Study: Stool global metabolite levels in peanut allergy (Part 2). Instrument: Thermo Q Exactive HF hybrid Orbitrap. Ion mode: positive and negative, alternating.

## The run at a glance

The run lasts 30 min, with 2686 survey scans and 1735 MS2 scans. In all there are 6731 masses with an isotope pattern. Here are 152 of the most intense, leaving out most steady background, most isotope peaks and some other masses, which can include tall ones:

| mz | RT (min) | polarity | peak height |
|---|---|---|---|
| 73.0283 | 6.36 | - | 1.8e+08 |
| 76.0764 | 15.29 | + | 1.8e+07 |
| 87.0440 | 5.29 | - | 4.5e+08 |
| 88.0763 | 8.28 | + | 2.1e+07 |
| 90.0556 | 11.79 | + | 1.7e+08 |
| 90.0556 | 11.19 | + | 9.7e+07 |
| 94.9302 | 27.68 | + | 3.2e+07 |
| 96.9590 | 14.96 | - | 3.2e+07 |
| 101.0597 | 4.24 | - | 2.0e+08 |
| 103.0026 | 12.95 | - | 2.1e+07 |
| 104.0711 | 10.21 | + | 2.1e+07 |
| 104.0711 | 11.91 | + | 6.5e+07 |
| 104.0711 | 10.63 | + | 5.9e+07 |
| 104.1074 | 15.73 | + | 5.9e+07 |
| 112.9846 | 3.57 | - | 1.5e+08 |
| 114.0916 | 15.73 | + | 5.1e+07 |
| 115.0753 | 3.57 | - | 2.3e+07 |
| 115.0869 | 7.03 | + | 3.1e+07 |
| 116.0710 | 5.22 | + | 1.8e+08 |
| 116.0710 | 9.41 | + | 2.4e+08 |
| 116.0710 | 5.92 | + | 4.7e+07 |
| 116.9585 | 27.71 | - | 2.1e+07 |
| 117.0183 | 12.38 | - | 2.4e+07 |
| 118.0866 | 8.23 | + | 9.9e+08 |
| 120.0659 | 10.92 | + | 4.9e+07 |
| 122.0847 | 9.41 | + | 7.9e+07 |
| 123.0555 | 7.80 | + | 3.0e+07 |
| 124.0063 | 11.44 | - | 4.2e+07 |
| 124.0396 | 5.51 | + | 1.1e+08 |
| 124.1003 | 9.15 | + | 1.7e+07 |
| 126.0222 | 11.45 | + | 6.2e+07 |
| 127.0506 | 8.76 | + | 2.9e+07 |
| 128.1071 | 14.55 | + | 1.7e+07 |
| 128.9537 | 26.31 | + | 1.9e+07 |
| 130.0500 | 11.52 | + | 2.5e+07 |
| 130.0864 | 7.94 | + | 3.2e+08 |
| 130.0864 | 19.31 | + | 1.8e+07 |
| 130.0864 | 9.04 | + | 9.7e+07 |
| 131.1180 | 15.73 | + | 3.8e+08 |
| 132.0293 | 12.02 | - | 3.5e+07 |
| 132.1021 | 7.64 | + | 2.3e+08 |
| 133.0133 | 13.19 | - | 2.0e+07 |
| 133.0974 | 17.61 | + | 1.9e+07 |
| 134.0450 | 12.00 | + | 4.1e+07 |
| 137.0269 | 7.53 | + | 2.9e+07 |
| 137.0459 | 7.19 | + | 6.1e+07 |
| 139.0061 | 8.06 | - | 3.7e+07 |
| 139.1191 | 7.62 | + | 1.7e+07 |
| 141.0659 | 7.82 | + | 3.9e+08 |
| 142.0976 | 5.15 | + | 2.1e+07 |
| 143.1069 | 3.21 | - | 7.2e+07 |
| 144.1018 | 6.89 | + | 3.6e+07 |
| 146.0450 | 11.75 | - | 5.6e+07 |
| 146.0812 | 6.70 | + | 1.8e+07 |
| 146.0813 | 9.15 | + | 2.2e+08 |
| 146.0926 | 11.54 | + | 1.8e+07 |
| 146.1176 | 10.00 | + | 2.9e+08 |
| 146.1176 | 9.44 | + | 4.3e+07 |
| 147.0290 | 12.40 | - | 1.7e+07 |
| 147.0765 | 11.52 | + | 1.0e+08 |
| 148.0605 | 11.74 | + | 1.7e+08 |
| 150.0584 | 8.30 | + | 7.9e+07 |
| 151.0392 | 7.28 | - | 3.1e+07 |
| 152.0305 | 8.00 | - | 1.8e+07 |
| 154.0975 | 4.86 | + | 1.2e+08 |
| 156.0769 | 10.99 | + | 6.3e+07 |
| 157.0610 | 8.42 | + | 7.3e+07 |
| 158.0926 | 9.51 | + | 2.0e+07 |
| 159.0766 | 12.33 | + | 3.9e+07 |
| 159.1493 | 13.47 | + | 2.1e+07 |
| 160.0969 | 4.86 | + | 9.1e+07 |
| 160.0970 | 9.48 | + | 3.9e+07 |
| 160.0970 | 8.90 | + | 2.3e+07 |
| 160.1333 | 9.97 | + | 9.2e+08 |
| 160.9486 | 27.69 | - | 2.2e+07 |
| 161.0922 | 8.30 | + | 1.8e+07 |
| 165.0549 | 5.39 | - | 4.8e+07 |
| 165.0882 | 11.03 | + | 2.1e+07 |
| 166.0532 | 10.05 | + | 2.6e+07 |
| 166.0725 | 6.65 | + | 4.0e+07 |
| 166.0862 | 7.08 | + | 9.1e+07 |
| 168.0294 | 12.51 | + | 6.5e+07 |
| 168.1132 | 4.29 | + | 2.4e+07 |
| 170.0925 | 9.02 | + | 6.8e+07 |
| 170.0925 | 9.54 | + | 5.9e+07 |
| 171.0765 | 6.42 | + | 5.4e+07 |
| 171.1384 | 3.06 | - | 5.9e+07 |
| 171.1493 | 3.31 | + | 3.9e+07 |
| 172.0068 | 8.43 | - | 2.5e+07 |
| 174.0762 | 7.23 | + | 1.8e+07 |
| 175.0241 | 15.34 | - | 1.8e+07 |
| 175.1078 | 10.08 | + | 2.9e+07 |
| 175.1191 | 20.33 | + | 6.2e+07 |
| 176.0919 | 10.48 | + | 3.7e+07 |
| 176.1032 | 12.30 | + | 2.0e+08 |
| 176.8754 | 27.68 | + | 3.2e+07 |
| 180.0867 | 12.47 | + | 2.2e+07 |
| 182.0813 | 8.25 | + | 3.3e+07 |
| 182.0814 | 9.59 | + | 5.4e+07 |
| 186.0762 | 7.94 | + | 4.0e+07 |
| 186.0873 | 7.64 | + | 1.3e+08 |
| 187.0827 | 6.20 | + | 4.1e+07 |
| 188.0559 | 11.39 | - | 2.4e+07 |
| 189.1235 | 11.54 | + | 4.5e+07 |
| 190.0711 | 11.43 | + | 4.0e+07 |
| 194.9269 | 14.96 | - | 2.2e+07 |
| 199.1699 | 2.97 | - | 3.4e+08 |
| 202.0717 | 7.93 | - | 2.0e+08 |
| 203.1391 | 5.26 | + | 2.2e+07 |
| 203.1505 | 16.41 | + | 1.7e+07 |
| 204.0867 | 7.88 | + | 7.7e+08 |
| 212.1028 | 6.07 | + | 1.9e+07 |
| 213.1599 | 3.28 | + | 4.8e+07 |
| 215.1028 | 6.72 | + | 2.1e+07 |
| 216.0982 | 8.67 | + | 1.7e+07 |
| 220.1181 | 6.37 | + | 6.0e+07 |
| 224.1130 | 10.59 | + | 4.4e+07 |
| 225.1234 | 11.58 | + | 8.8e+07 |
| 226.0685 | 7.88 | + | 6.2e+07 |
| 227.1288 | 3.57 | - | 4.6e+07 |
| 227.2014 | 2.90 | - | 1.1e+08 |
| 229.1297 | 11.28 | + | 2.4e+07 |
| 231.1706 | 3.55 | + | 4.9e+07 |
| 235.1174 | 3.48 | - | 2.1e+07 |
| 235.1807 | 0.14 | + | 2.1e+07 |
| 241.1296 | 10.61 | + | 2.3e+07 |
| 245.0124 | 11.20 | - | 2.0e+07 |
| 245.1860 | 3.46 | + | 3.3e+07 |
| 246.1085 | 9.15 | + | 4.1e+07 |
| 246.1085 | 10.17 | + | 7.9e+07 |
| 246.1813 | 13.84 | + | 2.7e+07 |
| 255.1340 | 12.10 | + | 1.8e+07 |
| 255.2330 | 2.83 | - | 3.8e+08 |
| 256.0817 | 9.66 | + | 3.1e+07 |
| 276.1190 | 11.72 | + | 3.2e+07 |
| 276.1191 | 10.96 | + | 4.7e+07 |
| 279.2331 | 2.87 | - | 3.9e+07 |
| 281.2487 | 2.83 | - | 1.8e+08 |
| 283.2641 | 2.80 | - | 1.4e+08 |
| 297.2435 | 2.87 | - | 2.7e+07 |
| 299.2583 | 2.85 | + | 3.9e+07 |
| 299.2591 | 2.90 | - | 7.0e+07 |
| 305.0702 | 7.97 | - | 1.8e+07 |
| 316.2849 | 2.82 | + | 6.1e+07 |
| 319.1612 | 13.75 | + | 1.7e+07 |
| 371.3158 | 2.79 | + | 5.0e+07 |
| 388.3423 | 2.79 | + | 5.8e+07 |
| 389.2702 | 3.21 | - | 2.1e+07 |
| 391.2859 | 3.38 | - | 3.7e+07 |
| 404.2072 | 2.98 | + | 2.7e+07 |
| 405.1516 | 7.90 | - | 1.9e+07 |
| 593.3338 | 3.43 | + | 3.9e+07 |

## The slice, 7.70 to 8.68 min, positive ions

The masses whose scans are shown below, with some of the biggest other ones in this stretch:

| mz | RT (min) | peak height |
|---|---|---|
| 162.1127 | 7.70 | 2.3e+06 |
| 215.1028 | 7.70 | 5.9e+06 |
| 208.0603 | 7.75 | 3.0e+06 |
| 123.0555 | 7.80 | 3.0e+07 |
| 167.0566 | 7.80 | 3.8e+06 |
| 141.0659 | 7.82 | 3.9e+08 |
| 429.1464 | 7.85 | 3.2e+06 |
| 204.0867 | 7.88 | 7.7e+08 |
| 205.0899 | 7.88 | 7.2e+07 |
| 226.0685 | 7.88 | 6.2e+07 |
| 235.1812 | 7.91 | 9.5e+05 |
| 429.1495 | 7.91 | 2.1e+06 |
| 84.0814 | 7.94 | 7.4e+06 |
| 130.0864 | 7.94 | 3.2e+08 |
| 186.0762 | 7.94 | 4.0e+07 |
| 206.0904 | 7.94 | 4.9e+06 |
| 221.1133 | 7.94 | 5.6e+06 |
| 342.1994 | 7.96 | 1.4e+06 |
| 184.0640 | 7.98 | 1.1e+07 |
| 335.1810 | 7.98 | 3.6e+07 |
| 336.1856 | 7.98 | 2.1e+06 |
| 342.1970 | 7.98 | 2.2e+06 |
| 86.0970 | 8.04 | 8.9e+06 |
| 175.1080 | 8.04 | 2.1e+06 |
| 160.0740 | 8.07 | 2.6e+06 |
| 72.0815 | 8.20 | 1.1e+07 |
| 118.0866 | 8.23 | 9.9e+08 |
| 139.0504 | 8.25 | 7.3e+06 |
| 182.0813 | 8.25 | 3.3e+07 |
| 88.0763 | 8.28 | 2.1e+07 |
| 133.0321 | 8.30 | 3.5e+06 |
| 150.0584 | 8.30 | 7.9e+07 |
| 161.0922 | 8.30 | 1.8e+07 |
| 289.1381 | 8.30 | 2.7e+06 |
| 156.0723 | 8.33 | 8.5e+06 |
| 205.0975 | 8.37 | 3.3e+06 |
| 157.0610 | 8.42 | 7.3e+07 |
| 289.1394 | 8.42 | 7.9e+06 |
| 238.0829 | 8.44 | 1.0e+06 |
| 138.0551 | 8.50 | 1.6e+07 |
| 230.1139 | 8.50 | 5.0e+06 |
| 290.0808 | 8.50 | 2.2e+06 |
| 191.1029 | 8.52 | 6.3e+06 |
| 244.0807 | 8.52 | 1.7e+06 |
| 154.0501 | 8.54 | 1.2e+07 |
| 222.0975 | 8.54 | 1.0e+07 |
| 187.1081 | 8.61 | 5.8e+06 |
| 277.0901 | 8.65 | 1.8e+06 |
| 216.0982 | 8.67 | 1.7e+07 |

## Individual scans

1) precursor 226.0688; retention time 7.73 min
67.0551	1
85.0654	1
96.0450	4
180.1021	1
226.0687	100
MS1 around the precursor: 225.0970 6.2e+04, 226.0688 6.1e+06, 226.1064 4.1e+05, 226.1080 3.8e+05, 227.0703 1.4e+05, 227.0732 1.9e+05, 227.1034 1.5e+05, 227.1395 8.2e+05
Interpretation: Ion C8H13NNaO5+, likely [M+Na]+ of C8H13NO5; structure open. (p = 0.90). Class: Carboxylic acids and derivatives. This ion alone may not settle the call.
Peaks:
  m/z 67.0551 C5H7+
  m/z 85.0654 C5H9O+
  m/z 96.0450 C5H6NO+
  m/z 226.0687 C8H13NNaO5+ (precursor)

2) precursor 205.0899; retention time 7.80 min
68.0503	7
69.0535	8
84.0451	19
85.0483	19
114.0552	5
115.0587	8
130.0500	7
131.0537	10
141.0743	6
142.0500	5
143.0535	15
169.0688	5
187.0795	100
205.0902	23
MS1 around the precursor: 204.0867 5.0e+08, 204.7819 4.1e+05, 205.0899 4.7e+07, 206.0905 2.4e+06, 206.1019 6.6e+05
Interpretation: Composition C8H14NO5+; not identified further. The selected precursor is its M+1 isotope peak.

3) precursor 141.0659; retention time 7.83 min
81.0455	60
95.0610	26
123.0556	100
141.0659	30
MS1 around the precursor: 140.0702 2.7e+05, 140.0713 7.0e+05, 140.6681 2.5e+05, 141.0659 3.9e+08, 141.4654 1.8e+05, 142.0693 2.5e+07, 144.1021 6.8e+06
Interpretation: [M+H]+ of C6H8N2O2; best candidate, uncertain: imidazole propionate, O=C(O)CCc1c[nH]cn1. (p = 0.53). Class: Azoles.
Possible structures for C6H8N2O2 [M+H]+ (probability):
  imidazole propionate, O=C(O)CCc1c[nH]cn1 (53%)
  2-(1,2-dihydropyrazin-2-yl)acetic acid, O=C(O)CC1C=NC=CN1 (5%)
  other (42%)
Peaks:
  m/z 81.0455 C4H5N2+ (loss of C2H4O2)
  m/z 95.0610 C5H7N2+ (loss of CH2O2)
  m/z 123.0556 C6H7N2O+ (loss of H2O)
  m/z 141.0659 C6H9N2O2+ (precursor)

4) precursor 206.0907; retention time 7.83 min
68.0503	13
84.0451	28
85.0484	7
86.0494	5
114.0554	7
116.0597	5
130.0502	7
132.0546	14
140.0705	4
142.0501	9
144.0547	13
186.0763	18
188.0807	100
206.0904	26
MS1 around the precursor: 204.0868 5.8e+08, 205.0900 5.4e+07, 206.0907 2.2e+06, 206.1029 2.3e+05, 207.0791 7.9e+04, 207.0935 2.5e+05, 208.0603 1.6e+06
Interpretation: Losses from the precursor: H2O to 188.0807. Fragments with one fitting formula: 130.0502 C5H8NO3+, 114.0554 C5H8NO2+, 84.0451 C4H6NO+, 68.0503 C4H6N+. Possible markers: 84.0451 (glutamate or glutamine fragment). Ranked ion formulas (unconfirmed): C8H13N3NaO2+, score 0.09.

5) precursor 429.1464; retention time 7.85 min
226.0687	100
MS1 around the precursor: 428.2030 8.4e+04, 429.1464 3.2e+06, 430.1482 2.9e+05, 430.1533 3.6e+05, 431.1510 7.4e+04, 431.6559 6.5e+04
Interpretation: Appears at about the same time as scan 1, and together they fit one molecule, C8H13NO5, as [M+Na]+ there and [2M+Na]+ here. So this ion is probably C16H26N2NaO10+.
Peaks:
  m/z 226.0687 C8H13NNaO5+

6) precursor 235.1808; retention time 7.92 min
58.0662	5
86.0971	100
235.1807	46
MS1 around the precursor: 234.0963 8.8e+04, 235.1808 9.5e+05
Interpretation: Ion C14H23N2O+, likely [M+H]+ of C14H22N2O; structure open. (p = 0.72).
Peaks:
  m/z 58.0662 C3H8N+
  m/z 86.0971 C5H12N+
  m/z 235.1807 C14H23N2O+ (precursor)

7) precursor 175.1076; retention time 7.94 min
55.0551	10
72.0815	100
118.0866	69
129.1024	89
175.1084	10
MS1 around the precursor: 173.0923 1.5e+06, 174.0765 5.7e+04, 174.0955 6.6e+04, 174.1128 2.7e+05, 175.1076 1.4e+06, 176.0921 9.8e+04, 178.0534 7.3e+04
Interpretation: Gly-Val, C7H14N2O3, [M+H]+, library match (level 2). SMILES NCC(O)=NC(C(=O)O)C(C)C Ambiguous: CC(CC(N)=O)NC(C)C(=O)O fits too.
Peaks:
  m/z 55.0551 C4H7+
  m/z 72.0815 C4H10N+
  m/z 118.0866 C5H12NO2+ (loss of C2H3NO)
  m/z 129.1024 C6H13N2O+ (loss of CH2O2)
  m/z 175.1084 C7H15N2O3+ (precursor)

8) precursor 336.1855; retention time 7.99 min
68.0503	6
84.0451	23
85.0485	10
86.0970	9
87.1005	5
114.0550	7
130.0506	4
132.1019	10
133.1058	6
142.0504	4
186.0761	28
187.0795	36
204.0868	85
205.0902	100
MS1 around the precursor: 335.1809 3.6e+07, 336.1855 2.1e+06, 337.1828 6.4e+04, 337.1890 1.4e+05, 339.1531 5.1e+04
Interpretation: Fragments with one fitting formula: 114.0550 C5H8NO2+, 86.0970 C5H12N+, 84.0451 C4H6NO+, 68.0503 C4H6N+. Possible markers: 84.0451 (glutamate or glutamine fragment). Ranked ion formulas (unconfirmed): C15H30NO5S+, score 0.18.

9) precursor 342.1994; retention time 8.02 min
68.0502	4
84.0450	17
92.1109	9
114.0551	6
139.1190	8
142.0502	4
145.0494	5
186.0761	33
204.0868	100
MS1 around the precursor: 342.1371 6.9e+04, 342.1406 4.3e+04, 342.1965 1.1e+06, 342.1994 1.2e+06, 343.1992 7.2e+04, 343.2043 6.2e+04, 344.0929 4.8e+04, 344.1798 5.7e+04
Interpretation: Fragments with one fitting formula: 114.0551 C5H8NO2+, 84.0450 C4H6NO+. Possible markers: 84.0450 (glutamate or glutamine fragment).

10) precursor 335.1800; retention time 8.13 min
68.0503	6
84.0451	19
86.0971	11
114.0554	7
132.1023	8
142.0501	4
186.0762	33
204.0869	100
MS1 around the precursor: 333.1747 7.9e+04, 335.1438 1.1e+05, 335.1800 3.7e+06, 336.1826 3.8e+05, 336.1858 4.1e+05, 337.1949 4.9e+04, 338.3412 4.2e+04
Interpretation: Fragments with one fitting formula: 132.1023 C6H14NO2+, 114.0554 C5H8NO2+, 86.0971 C5H12N+, 84.0451 C4H6NO+, 68.0503 C4H6N+. Possible markers: 84.0451 (glutamate or glutamine fragment). Ranked ion formulas (unconfirmed): C14H27N2O7+, score 0.34.

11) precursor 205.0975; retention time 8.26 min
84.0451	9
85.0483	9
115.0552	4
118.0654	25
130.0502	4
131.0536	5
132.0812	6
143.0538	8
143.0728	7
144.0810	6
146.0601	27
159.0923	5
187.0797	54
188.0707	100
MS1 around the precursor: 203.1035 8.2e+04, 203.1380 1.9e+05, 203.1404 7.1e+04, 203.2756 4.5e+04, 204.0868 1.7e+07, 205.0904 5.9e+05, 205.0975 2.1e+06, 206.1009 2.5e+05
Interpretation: Tentatively Tryptophan, NC(Cc1c[nH]c2ccccc12)C(=O)O or a related isomer (C11H12N2O2, [M+H]+). (p = 0.59).
Possible structures for C11H12N2O2 [M+H]+ (probability):
  Tryptophan, NC(Cc1c[nH]c2ccccc12)C(=O)O (46%)
  other (54%)
Peaks:
  m/z 84.0451 C4H6NO+
  m/z 115.0552 C9H7+ (loss of C2H6N2O2)
  m/z 118.0654 C8H8N+ (loss of C3H5NO2)
  m/z 132.0812 C9H10N+ (loss of C2H3NO2)
  m/z 144.0810 C10H10N+ (loss of CH3NO2)
  m/z 146.0601 C9H8NO+ (loss of C2H5NO)
  m/z 159.0923 C10H11N2+ (loss of CH2O2)
  m/z 188.0707 C11H10NO2+ (loss of NH3)

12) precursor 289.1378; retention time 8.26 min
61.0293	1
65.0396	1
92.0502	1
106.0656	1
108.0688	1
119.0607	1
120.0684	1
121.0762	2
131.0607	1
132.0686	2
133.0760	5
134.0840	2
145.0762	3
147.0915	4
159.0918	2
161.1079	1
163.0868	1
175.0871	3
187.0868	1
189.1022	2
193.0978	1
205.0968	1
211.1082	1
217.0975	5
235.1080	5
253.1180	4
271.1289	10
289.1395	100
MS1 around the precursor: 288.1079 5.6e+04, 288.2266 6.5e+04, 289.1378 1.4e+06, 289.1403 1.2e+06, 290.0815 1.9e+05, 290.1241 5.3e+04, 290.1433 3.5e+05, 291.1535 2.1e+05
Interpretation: Ion C12H21N2O6+, likely [M+H]+ of C12H20N2O6; structure open. (p = 0.96).
Possible structures for C12H20N2O6 [M+H]+ (probability):
  4-[6-(2,3,4-trihydroxybutyl)pyrazin-2-yl]butane-1,2,3-triol, OCC(O)C(O)Cc1cncc(CC(O)C(O)CO)n1 (15%)
  4-[5-(2,3,4-trihydroxybutyl)pyrazin-2-yl]butane-1,2,3-triol, OCC(O)C(O)Cc1cnc(CC(O)C(O)CO)cn1 (in silico) (8%)
  OCC(O)CC(O)c1cnc(CC(O)C(O)CO)cn1 (5%)
  1-[5-(3,4-dihydroxybutyl)pyrazin-2-yl]butane-1,2,3,4-tetrol, OCC(O)CCc1cnc(C(O)C(O)C(O)CO)cn1 (4%)
  other (68%)
Peaks:
  m/z 61.0293 C2H5O2+
  m/z 65.0396 C5H5+
  m/z 92.0502 C6H6N+
  m/z 106.0656 C7H8N+
  m/z 108.0688 C6H8N2+•
  m/z 119.0607 C7H7N2+
  m/z 121.0762 C7H9N2+
  m/z 131.0607 C8H7N2+
  m/z 132.0686 C8H8N2+•
  m/z 133.0760 C8H9N2+
  m/z 134.0840 C8H10N2+•
  m/z 145.0762 C9H9N2+
  m/z 147.0915 C9H11N2+
  m/z 159.0918 C10H11N2+
  m/z 161.1079 C10H13N2+
  m/z 163.0868 C9H11N2O+
  m/z 175.0871 C10H11N2O+
  m/z 187.0868 C11H11N2O+
  m/z 189.1022 C11H13N2O+
  m/z 193.0978 C10H13N2O2+
  m/z 205.0968 C11H13N2O2+
  m/z 211.1082 C10H15N2O3+ (loss of C2H6O3)
  m/z 217.0975 C12H13N2O2+
  m/z 235.1080 C12H15N2O3+ (loss of 3 H2O)
  m/z 253.1180 C12H17N2O4+ (loss of 2 H2O)
  m/z 271.1289 C12H19N2O5+ (loss of H2O)
  m/z 289.1395 C12H21N2O6+ (precursor)

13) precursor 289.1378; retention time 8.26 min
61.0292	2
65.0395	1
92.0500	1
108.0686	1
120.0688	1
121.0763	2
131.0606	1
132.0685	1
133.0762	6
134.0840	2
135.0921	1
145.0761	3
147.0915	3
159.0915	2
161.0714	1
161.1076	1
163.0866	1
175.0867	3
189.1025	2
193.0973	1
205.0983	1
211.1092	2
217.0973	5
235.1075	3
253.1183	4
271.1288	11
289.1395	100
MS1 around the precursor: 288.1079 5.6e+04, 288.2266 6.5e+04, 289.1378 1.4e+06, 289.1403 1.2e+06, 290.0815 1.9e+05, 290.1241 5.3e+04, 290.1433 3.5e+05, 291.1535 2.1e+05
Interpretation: Ion C12H21N2O6+, likely [M+H]+ of C12H20N2O6; structure open. (p = 0.96).
Possible structures for C12H20N2O6 [M+H]+ (probability):
  4-[6-(2,3,4-trihydroxybutyl)pyrazin-2-yl]butane-1,2,3-triol, OCC(O)C(O)Cc1cncc(CC(O)C(O)CO)n1 (15%)
  4-[5-(2,3,4-trihydroxybutyl)pyrazin-2-yl]butane-1,2,3-triol, OCC(O)C(O)Cc1cnc(CC(O)C(O)CO)cn1 (in silico) (8%)
  OCC(O)CC(O)c1cnc(CC(O)C(O)CO)cn1 (5%)
  1-[5-(3,4-dihydroxybutyl)pyrazin-2-yl]butane-1,2,3,4-tetrol, OCC(O)CCc1cnc(C(O)C(O)C(O)CO)cn1 (4%)
  other (68%)
Peaks:
  m/z 61.0292 C2H5O2+
  m/z 65.0395 C5H5+
  m/z 92.0500 C6H6N+
  m/z 121.0763 C7H9N2+
  m/z 131.0606 C8H7N2+
  m/z 132.0685 C8H8N2+•
  m/z 133.0762 C8H9N2+
  m/z 134.0840 C8H10N2+•
  m/z 135.0921 C8H11N2+
  m/z 145.0761 C9H9N2+
  m/z 147.0915 C9H11N2+
  m/z 159.0915 C10H11N2+
  m/z 161.0714 C9H9N2O+
  m/z 161.1076 C10H13N2+
  m/z 163.0866 C9H11N2O+
  m/z 175.0867 C10H11N2O+
  m/z 189.1025 C11H13N2O+
  m/z 193.0973 C10H13N2O2+
  m/z 205.0983 C11H13N2O2+
  m/z 211.1092 C10H15N2O3+ (loss of C2H6O3)
  m/z 217.0973 C12H13N2O2+
  m/z 235.1075 C12H15N2O3+ (loss of 3 H2O)
  m/z 253.1183 C12H17N2O4+ (loss of 2 H2O)
  m/z 271.1288 C12H19N2O5+ (loss of H2O)
  m/z 289.1395 C12H21N2O6+ (precursor)

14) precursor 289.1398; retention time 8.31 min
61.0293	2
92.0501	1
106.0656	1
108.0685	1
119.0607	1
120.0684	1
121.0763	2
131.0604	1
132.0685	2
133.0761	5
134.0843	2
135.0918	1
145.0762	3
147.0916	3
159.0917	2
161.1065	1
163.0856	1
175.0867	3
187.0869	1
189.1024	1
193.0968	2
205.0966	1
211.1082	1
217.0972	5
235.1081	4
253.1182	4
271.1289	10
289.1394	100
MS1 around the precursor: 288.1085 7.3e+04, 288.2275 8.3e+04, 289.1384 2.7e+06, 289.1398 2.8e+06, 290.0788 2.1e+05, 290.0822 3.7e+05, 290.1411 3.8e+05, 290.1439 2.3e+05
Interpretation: Ion C12H21N2O6+, likely [M+H]+ of C12H20N2O6; structure open. (p = 0.96).
Possible structures for C12H20N2O6 [M+H]+ (probability):
  4-[6-(2,3,4-trihydroxybutyl)pyrazin-2-yl]butane-1,2,3-triol, OCC(O)C(O)Cc1cncc(CC(O)C(O)CO)n1 (15%)
  4-[5-(2,3,4-trihydroxybutyl)pyrazin-2-yl]butane-1,2,3-triol, OCC(O)C(O)Cc1cnc(CC(O)C(O)CO)cn1 (in silico) (8%)
  OCC(O)CC(O)c1cnc(CC(O)C(O)CO)cn1 (5%)
  1-[5-(3,4-dihydroxybutyl)pyrazin-2-yl]butane-1,2,3,4-tetrol, OCC(O)CCc1cnc(C(O)C(O)C(O)CO)cn1 (4%)
  other (68%)
Peaks:
  m/z 61.0293 C2H5O2+
  m/z 92.0501 C6H6N+
  m/z 106.0656 C7H8N+
  m/z 119.0607 C7H7N2+
  m/z 120.0684 C7H8N2+•
  m/z 121.0763 C7H9N2+
  m/z 131.0604 C8H7N2+
  m/z 132.0685 C8H8N2+•
  m/z 133.0761 C8H9N2+
  m/z 134.0843 C8H10N2+•
  m/z 135.0918 C8H11N2+
  m/z 145.0762 C9H9N2+
  m/z 147.0916 C9H11N2+
  m/z 159.0917 C10H11N2+
  m/z 175.0867 C10H11N2O+
  m/z 187.0869 C11H11N2O+
  m/z 189.1024 C11H13N2O+
  m/z 193.0968 C10H13N2O2+
  m/z 205.0966 C11H13N2O2+
  m/z 211.1082 C10H15N2O3+ (loss of C2H6O3)
  m/z 217.0972 C12H13N2O2+
  m/z 235.1081 C12H15N2O3+ (loss of 3 H2O)
  m/z 253.1182 C12H17N2O4+ (loss of 2 H2O)
  m/z 271.1289 C12H19N2O5+ (loss of H2O)
  m/z 289.1394 C12H21N2O6+ (precursor)

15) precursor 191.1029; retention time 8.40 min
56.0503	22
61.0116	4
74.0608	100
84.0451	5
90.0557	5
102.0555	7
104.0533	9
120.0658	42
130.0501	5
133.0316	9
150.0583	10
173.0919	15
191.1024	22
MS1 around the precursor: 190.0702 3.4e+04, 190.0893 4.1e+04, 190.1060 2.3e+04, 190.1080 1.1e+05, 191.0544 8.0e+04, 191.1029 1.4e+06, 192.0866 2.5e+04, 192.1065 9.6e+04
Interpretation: Level 3: related to the [M+H]+ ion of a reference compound, CC(O)=NC(C(=O)O)C(C)O, with +CH3N (+29.0265 Da). That gives C7H14N2O4 ([M+H]+). The link is tentative.
Peaks:
  m/z 56.0503 C3H6N+
  m/z 74.0608 C3H8NO+
  m/z 84.0451 C4H6NO+
  m/z 102.0555 C4H8NO2+ (loss of C3H7NO2)
  m/z 120.0658 C4H10NO3+ (loss of C3H5NO)
  m/z 173.0919 C7H13N2O3+ (loss of H2O)
  m/z 191.1024 C7H15N2O4+ (precursor)

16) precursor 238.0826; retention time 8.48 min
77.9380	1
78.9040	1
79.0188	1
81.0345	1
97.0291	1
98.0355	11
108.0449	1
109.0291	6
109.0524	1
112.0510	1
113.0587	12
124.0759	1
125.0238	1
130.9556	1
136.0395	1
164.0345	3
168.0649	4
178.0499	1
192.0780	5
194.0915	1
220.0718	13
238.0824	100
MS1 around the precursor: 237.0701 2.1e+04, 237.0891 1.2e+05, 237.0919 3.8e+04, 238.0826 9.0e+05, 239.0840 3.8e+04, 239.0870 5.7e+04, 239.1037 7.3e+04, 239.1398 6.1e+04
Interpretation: Ion formula probably C10H12N3O4+. (p = 0.56).
Peaks:
  m/z 79.0188 C5H3O+
  m/z 81.0345 C5H5O+
  m/z 97.0291 C5H5O2+
  m/z 98.0355 C3H4N3O+
  m/z 108.0449 C6H6NO+
  m/z 109.0291 C6H5O2+
  m/z 112.0510 C4H6N3O+
  m/z 124.0759 C7H10NO+
  m/z 125.0238 C6H5O3+
  m/z 136.0395 C7H6NO2+
  m/z 164.0345 C8H6NO3+ (loss of C2H6N2O)
  m/z 168.0649 C8H10NO3+ (loss of C2H2N2O)
  m/z 178.0499 C9H8NO3+ (loss of CH4N2O)
  m/z 192.0780 C9H10N3O2+ (loss of CH2O2)
  m/z 220.0718 C10H10N3O3+ (loss of H2O)
  m/z 238.0824 C10H12N3O4+ (precursor)

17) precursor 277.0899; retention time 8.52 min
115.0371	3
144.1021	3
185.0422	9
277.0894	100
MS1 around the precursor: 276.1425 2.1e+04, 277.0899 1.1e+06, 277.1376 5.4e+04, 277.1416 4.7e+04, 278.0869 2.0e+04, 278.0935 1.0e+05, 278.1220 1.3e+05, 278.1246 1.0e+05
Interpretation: Composition C9H18NaO8+; not identified further. (p = 0.93).
Possible structures for C9H18O8 [M+Na]+ (probability):
  OCC(O)COC1OC(CO)C(O)C(O)C1O (35%)
  2-(alpha-galactosyl)glycerol, OCC(CO)OC1OC(CO)C(O)C(O)C1O (20%)
  1-O-glyceryl beta-galactofuranoside, OCC(O)COC1OC(C(O)CO)C(O)C1O (6%)
  5-(2,3-dihydroxypropoxy)-2-(hydroxymethyl)oxane-3,4,5-triol, OCC(O)COC1(O)COC(CO)C(O)C1O (4%)
  OCC(O)COC1(O)COC(C(O)CO)C1O (3%)
  other (32%)
Peaks:
  m/z 115.0371 C3H8NaO3+
  m/z 185.0422 C6H10NaO5+ (loss of C3H8O3)
  m/z 277.0894 C9H18NaO8+ (precursor)

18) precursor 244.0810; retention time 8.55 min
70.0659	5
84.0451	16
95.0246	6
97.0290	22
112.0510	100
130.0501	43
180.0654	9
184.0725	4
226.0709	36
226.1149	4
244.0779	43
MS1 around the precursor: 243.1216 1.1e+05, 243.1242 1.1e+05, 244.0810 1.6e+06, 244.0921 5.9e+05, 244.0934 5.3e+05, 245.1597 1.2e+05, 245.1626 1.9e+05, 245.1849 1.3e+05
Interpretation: Losses from the precursor: H2O to 226.0709. Fragments with one fitting formula: 130.0501 C5H8NO3+, 97.0290 C5H5O2+, 95.0246 C4H3N2O+, 84.0451 C4H6NO+. Possible markers: 84.0451 (glutamate or glutamine fragment).

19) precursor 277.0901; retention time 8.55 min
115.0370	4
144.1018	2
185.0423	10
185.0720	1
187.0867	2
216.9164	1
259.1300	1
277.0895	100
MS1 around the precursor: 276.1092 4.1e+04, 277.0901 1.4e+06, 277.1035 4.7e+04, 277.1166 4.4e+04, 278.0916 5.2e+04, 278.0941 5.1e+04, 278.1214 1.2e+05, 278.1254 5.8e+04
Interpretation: Ion C9H18NaO8+, likely [M+Na]+ of C9H18O8; structure open. (p = 0.87).
Possible structures for C9H18O8 [M+Na]+ (probability):
  OCC(O)COC1OC(CO)C(O)C(O)C1O (43%)
  2-(alpha-galactosyl)glycerol, OCC(CO)OC1OC(CO)C(O)C(O)C1O (21%)
  1-O-glyceryl beta-galactofuranoside, OCC(O)COC1OC(C(O)CO)C(O)C1O (3%)
  other (33%)
Peaks:
  m/z 115.0370 C3H8NaO3+
  m/z 185.0423 C6H10NaO5+ (loss of C3H8O3)
  m/z 277.0895 C9H18NaO8+ (precursor)

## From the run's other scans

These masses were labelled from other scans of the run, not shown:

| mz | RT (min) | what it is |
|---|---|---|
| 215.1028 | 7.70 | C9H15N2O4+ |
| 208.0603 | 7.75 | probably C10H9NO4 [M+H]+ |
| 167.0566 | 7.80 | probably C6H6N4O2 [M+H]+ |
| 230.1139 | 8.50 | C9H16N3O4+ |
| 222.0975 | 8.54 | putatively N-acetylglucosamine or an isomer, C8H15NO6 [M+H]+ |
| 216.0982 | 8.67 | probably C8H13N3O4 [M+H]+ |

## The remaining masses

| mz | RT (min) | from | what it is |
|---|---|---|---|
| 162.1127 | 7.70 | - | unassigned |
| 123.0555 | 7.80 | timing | probably [M+H-H2O]+ of the molecule that gives 141.0659 (tentatively imidazole propionate) |
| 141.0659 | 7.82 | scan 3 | tentatively imidazole propionate, C6H8N2O2 [M+H]+ |
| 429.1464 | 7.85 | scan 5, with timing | probably [2M+Na]+ of the molecule that gives 226.0685 (C8H13NO5) |
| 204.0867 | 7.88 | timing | probably [M+H]+ of the molecule that gives 226.0685 (C8H13NO5) |
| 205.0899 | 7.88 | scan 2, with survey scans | probably an isotope peak of 204.0867 |
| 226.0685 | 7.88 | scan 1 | probably C8H13NO5 [M+Na]+ |
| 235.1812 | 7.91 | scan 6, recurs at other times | probably C14H22N2O [M+H]+ (perhaps background, or a peak's tail) |
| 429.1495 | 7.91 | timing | probably [2M+Na]+ of the molecule that gives 226.0685 (C8H13NO5) |
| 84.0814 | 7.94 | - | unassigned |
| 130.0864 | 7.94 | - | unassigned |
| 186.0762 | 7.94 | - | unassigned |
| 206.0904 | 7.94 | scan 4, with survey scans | probably an isotope peak of 204.0867 |
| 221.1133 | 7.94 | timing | probably [M+NH4]+ of the molecule that gives 226.0685 (C8H13NO5) |
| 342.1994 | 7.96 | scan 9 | unassigned |
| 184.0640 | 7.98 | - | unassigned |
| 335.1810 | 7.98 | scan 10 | unassigned |
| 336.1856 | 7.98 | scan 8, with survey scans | probably an isotope peak of 335.1810 |
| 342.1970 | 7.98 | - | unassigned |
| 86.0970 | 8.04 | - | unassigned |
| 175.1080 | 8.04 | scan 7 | putatively Gly-Val or an isomer, C7H14N2O3 [M+H]+ |
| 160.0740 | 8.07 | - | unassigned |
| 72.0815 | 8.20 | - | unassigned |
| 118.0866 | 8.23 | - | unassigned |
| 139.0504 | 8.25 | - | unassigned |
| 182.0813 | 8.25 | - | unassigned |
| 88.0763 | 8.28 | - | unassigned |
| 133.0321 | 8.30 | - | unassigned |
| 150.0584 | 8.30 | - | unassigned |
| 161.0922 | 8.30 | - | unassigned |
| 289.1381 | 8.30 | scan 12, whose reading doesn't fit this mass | unassigned |
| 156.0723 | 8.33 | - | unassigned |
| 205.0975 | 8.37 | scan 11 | tentatively Tryptophan or an isomer, C11H12N2O2 [M+H]+ |
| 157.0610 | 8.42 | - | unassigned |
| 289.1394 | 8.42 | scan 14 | probably C12H20N2O6 [M+H]+ |
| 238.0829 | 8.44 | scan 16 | tentatively C10H12N3O4+ |
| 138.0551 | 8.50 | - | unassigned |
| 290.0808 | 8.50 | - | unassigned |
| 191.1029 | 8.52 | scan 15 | probably C7H14N2O4 [M+H]+ |
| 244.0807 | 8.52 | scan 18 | unassigned |
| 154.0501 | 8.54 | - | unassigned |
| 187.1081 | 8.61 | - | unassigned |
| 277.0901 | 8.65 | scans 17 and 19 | probably C9H18O8 [M+Na]+ |

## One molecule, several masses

- At 7.82 min, 2 masses probably come from one molecule, tentatively imidazole propionate (C6H8N2O2): 141.0659 [M+H]+ and 123.0555 [M+H-H2O]+.
- At 7.88 min, 5 masses probably come from one molecule, C8H13NO5: 226.0685 [M+Na]+, 204.0867 [M+H]+, 221.1133 [M+NH4]+, 429.1464 [2M+Na]+ and 429.1495 [2M+Na]+.